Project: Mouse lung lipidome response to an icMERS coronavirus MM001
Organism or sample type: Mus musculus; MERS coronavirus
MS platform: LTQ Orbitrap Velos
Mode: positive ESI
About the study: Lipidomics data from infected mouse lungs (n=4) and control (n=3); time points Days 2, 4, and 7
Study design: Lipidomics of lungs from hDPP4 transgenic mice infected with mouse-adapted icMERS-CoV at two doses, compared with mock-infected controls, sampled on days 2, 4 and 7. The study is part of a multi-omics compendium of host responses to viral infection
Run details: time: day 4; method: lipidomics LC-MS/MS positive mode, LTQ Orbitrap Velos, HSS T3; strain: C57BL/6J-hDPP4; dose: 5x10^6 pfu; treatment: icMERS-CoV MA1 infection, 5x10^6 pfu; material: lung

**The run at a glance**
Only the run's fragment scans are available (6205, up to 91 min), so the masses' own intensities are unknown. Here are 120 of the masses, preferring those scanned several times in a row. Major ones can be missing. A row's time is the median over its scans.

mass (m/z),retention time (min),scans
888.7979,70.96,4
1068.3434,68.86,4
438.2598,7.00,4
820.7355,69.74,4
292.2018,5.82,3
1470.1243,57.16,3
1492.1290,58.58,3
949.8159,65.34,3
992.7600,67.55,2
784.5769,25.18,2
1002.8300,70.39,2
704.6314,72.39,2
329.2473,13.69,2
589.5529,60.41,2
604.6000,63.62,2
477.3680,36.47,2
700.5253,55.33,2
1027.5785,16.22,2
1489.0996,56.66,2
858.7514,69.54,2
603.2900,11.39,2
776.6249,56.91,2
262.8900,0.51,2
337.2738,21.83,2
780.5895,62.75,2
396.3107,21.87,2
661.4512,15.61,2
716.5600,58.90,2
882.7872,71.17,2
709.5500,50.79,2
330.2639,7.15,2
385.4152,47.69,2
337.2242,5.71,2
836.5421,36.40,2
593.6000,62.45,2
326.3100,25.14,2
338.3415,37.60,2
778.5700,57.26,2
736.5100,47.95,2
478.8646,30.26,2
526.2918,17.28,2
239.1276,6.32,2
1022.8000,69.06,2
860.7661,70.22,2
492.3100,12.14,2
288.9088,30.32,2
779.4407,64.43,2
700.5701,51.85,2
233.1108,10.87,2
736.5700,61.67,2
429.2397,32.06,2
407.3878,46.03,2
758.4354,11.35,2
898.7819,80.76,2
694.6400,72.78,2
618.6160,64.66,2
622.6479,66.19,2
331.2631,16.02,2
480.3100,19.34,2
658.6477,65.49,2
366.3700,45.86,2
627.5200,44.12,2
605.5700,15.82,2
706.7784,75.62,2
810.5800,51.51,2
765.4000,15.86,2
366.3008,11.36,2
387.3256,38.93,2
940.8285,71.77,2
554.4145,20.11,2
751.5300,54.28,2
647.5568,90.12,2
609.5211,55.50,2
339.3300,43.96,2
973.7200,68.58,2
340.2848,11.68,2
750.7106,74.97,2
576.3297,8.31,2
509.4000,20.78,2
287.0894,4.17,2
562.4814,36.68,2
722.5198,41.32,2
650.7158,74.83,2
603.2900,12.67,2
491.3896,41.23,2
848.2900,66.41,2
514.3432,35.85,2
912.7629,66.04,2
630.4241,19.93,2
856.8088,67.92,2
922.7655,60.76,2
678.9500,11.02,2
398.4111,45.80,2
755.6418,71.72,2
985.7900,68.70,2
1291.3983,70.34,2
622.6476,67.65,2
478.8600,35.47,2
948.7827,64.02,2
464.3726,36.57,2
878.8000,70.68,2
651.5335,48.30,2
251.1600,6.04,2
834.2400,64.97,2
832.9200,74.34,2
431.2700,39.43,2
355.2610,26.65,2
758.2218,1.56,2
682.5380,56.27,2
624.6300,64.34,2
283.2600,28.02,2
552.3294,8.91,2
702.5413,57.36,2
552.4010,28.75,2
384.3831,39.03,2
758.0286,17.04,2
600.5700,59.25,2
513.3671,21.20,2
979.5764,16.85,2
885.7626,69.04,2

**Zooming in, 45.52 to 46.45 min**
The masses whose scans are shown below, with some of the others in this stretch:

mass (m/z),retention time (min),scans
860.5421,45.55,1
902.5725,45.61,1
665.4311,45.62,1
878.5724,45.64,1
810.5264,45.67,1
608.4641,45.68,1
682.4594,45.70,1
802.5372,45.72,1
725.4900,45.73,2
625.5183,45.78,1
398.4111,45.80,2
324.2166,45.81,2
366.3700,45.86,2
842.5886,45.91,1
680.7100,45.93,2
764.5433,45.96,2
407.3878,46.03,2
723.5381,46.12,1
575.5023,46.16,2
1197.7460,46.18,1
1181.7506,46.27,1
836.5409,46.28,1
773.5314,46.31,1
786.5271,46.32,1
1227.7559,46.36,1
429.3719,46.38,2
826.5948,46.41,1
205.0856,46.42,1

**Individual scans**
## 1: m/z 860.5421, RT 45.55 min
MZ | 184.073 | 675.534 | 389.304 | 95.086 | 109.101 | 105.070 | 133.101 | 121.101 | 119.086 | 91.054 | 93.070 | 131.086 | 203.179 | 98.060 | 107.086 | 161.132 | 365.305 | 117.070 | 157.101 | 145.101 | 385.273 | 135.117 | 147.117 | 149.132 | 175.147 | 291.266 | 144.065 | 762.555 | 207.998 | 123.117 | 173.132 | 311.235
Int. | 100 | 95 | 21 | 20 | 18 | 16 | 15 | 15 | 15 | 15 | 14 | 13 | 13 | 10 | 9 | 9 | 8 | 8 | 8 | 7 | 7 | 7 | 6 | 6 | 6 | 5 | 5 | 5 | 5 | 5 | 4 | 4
phosphatidylserine; PS 42:8; C48H78NO10P; [M+H]+.
Fragment ions:
m/z 91.054 C7H7+
m/z 93.070 C7H9+
m/z 95.086 C7H11+
m/z 98.060 C5H8NO+
m/z 105.070 C8H9+
m/z 107.086 C8H11+
m/z 109.101 C8H13+
m/z 117.070 C9H9+
m/z 119.086 C9H11+
m/z 121.101 C9H13+
m/z 123.117 C9H15+
m/z 131.086 C10H11+
m/z 133.101 C10H13+
m/z 135.117 C10H15+
m/z 144.065 C6H10NO3+
m/z 145.101 C11H13+
m/z 147.117 C11H15+
m/z 149.132 C11H17+
m/z 157.101 C12H13+
m/z 161.132 C12H17+
m/z 173.132 C13H17+
m/z 175.147 C13H19+
m/z 203.179 C15H23+
m/z 291.266 C20H35O+
m/z 365.305 C23H41O3+
m/z 389.304 C25H41O3+

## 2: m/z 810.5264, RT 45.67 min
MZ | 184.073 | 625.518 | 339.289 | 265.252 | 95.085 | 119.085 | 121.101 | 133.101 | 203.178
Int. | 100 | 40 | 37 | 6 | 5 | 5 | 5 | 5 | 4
PS 38:5, C44H76NO10P, [M+H]+; phosphatidylserine by its class-specific fragments.
Fragment ions:
m/z 95.085 C7H11+
m/z 119.085 C9H11+
m/z 121.101 C9H13+
m/z 133.101 C10H13+
m/z 203.178 C15H23+
m/z 265.252 C18H33O+
m/z 339.289 C21H39O3+

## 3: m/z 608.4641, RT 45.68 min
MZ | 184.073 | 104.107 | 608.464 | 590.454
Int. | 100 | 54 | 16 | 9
Fragments are those of a lysophosphatidylcholine. Mass fits LPC 24:0, C32H66NO7P, as [M+H]+.
Fragment ions:
m/z 104.107 C5H14NO+
m/z 184.073 C5H15NO4P+
m/z 590.454 C32H65NO6P+ loss of H2O
m/z 608.464 precursor

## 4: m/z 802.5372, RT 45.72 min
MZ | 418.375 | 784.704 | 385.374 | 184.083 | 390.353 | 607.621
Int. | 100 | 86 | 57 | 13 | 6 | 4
Ion formula probably C46H77NO8P+. A better scan would help confirm this. Some main peaks are unassigned, so the spectrum may be mixed.

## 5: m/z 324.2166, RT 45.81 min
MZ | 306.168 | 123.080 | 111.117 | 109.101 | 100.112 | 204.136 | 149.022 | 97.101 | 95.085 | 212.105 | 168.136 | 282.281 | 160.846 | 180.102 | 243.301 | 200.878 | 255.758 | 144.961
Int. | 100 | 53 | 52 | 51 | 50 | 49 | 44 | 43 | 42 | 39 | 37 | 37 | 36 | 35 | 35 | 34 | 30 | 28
Ion formula probably C18H30NO4+. (p = 0.62).
Fragment ions:
m/z 95.085 C7H11+
m/z 97.101 C7H13+
m/z 100.112 C6H14N+
m/z 109.101 C8H13+
m/z 111.117 C8H15+
m/z 123.080 C8H11O+
m/z 149.022 C8H5O3+
m/z 180.102 C10H14NO2+
m/z 212.105 C11H16O4+•

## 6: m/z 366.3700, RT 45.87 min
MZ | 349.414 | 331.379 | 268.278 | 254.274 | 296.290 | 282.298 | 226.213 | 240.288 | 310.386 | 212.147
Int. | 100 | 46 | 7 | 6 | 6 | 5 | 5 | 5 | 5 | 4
The ion is C24H48NO+. A better scan would help confirm this. Some main peaks are unassigned, so the spectrum may be mixed.

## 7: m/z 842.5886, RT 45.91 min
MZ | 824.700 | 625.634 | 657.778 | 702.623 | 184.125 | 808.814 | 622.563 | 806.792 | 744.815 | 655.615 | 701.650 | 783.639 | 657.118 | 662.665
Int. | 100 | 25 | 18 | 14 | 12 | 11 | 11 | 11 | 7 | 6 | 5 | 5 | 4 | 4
Ion formula probably C46H85NO10P+. Some main peaks are unassigned, so the spectrum may be mixed.

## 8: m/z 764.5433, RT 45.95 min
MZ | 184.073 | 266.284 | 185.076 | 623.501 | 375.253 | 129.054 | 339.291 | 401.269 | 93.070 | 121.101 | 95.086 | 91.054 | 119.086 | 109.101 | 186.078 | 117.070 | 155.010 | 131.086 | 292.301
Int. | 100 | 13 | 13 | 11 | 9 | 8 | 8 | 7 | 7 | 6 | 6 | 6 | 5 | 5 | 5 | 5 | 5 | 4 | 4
Ion formula probably C40H79NO10P+. (p = 0.50).
Fragment ions:
m/z 91.054 C7H7+
m/z 93.070 C7H9+
m/z 95.086 C7H11+
m/z 109.101 C8H13+
m/z 117.070 C9H9+
m/z 119.086 C9H11+
m/z 121.101 C9H13+
m/z 129.054 C6H9O3+
m/z 131.086 C10H11+
m/z 155.010 C3H8O5P+
m/z 184.073 C5H15NO4P+
m/z 266.284 C18H36N+
m/z 292.301 C20H38N+
m/z 375.253 C23H35O4+
m/z 623.501 C34H72O7P+

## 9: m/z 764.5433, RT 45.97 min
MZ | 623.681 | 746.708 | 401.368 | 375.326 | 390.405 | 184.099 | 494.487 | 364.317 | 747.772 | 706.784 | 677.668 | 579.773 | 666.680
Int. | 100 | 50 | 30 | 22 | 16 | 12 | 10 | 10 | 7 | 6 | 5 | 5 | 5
Ion formula probably C40H79NO10P+. Some main peaks are unassigned, so the spectrum may be mixed.

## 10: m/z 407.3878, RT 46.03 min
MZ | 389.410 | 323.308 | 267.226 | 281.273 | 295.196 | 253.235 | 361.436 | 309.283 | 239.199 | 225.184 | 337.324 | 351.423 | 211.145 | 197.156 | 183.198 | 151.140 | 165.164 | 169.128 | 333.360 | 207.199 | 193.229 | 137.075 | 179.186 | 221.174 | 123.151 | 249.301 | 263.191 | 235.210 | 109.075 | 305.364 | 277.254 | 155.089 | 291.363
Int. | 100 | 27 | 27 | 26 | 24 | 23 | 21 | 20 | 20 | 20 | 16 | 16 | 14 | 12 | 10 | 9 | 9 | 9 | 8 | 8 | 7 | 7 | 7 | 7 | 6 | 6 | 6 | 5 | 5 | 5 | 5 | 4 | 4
The ion is C27H51O2+. A better scan would help confirm this. Some main peaks are unassigned, so the spectrum may be mixed.

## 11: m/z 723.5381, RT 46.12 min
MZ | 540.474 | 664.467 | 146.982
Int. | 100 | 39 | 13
Tentatively the lipid SM 34:2;O2 (C39H77N2O6P, [M+Na]+). (p = 0.55).
Fragment ions:
m/z 146.982 C2H5NaO4P+
m/z 664.467 C36H68NNaO6P+ loss of C3H9N

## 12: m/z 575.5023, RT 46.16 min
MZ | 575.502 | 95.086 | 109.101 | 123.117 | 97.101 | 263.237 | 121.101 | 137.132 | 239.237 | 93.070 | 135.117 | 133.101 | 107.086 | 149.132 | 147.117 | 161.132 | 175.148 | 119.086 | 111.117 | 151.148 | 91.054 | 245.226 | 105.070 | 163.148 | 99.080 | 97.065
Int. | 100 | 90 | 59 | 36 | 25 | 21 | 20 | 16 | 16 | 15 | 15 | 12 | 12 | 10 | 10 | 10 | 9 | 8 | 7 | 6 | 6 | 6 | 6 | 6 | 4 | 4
Ion formula probably C37H67O4+. (p = 0.56).
Fragment ions:
m/z 91.054 C7H7+
m/z 93.070 C7H9+
m/z 95.086 C7H11+
m/z 97.065 C6H9O+
m/z 97.101 C7H13+
m/z 99.080 C6H11O+
m/z 105.070 C8H9+
m/z 107.086 C8H11+
m/z 109.101 C8H13+
m/z 111.117 C8H15+
m/z 119.086 C9H11+
m/z 121.101 C9H13+
m/z 123.117 C9H15+
m/z 133.101 C10H13+
m/z 135.117 C10H15+
m/z 137.132 C10H17+
m/z 147.117 C11H15+
m/z 149.132 C11H17+
m/z 151.148 C11H19+
m/z 161.132 C12H17+
m/z 163.148 C12H19+
m/z 175.148 C13H19+
m/z 239.237 C16H31O+
m/z 245.226 C18H29+
m/z 263.237 C18H31O+
m/z 575.502 precursor

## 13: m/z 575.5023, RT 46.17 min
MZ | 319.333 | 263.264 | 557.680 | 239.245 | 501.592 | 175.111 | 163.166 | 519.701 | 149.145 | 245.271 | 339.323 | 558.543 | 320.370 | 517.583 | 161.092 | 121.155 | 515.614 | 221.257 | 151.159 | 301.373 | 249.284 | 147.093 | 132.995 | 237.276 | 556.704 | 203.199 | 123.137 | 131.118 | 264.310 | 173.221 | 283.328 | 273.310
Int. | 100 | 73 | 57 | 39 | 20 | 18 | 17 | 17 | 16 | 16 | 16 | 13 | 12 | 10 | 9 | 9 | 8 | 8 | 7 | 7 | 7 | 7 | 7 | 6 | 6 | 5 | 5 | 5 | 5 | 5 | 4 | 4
Ion formula probably C37H67O4+.

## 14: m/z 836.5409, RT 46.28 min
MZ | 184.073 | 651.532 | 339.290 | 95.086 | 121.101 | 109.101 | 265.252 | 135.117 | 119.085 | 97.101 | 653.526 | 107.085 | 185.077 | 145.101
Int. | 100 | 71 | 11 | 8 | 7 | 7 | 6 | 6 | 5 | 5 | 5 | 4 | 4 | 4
PS 40:6, C46H78NO10P, [M+H]+; phosphatidylserine by its class-specific fragments.
Fragment ions:
m/z 95.086 C7H11+
m/z 97.101 C7H13+
m/z 107.085 C8H11+
m/z 109.101 C8H13+
m/z 119.085 C9H11+
m/z 121.101 C9H13+
m/z 135.117 C10H15+
m/z 145.101 C11H13+
m/z 265.252 C18H33O+
m/z 339.290 C21H39O3+
m/z 653.526 C39H74O5P+

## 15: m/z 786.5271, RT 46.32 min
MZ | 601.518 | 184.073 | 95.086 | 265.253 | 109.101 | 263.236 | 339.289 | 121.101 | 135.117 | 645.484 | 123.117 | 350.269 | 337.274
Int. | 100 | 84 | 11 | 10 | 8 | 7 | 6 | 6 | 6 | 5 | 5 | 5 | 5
phosphatidylserine; PS 36:3; C42H76NO10P; [M+H]+. Sum composition; the individual chains are not resolved.
Fragment ions:
m/z 95.086 C7H11+
m/z 109.101 C8H13+
m/z 121.101 C9H13+
m/z 123.117 C9H15+
m/z 135.117 C10H15+
m/z 263.236 C18H31O+
m/z 265.253 C18H33O+
m/z 337.274 C21H37O3+
m/z 339.289 C21H39O3+
m/z 350.269 C21H36NO3+
m/z 601.518 C39H69O4+
m/z 645.484 C36H70O7P+

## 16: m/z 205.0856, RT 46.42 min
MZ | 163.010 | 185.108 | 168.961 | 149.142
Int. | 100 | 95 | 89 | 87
Ion formula probably C12H13O3+.

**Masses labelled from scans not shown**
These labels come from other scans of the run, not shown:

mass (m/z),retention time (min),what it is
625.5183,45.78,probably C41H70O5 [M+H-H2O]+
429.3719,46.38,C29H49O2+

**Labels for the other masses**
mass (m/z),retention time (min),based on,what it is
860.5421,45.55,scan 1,"PS 42:8, C48H78NO10P [M+H]+"
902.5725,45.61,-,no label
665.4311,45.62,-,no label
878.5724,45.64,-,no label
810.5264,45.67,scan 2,"PS 38:5, C44H76NO10P [M+H]+"
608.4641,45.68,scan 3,"LPC 24:0, C32H66NO7P [M+H]+"
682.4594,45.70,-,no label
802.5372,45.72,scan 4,tentatively C46H77NO8P+ (the spectrum may be mixed)
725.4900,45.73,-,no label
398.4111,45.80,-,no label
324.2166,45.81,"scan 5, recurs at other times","tentatively C18H30NO4+ (perhaps background, or a peak's tail)"
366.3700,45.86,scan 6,probably C24H48NO+ (the spectrum may be mixed)
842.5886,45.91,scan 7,tentatively C46H85NO10P+ (the spectrum may be mixed)
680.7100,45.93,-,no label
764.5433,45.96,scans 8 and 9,tentatively C40H79NO10P+
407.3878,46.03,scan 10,probably C27H51O2+ (the spectrum may be mixed)
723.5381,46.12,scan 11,"tentatively SM 34:2;O2, C39H77N2O6P [M+Na]+"
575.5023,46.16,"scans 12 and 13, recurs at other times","tentatively C37H67O4+ (perhaps background, or a peak's tail)"
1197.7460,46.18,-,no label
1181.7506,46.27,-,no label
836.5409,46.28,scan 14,"PS 40:6, C46H78NO10P [M+H]+"
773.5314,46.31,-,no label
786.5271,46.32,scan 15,"PS 36:3, C42H76NO10P [M+H]+"
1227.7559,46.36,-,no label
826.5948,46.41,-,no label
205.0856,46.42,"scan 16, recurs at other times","tentatively C12H13O3+ (perhaps background, or a peak's tail)"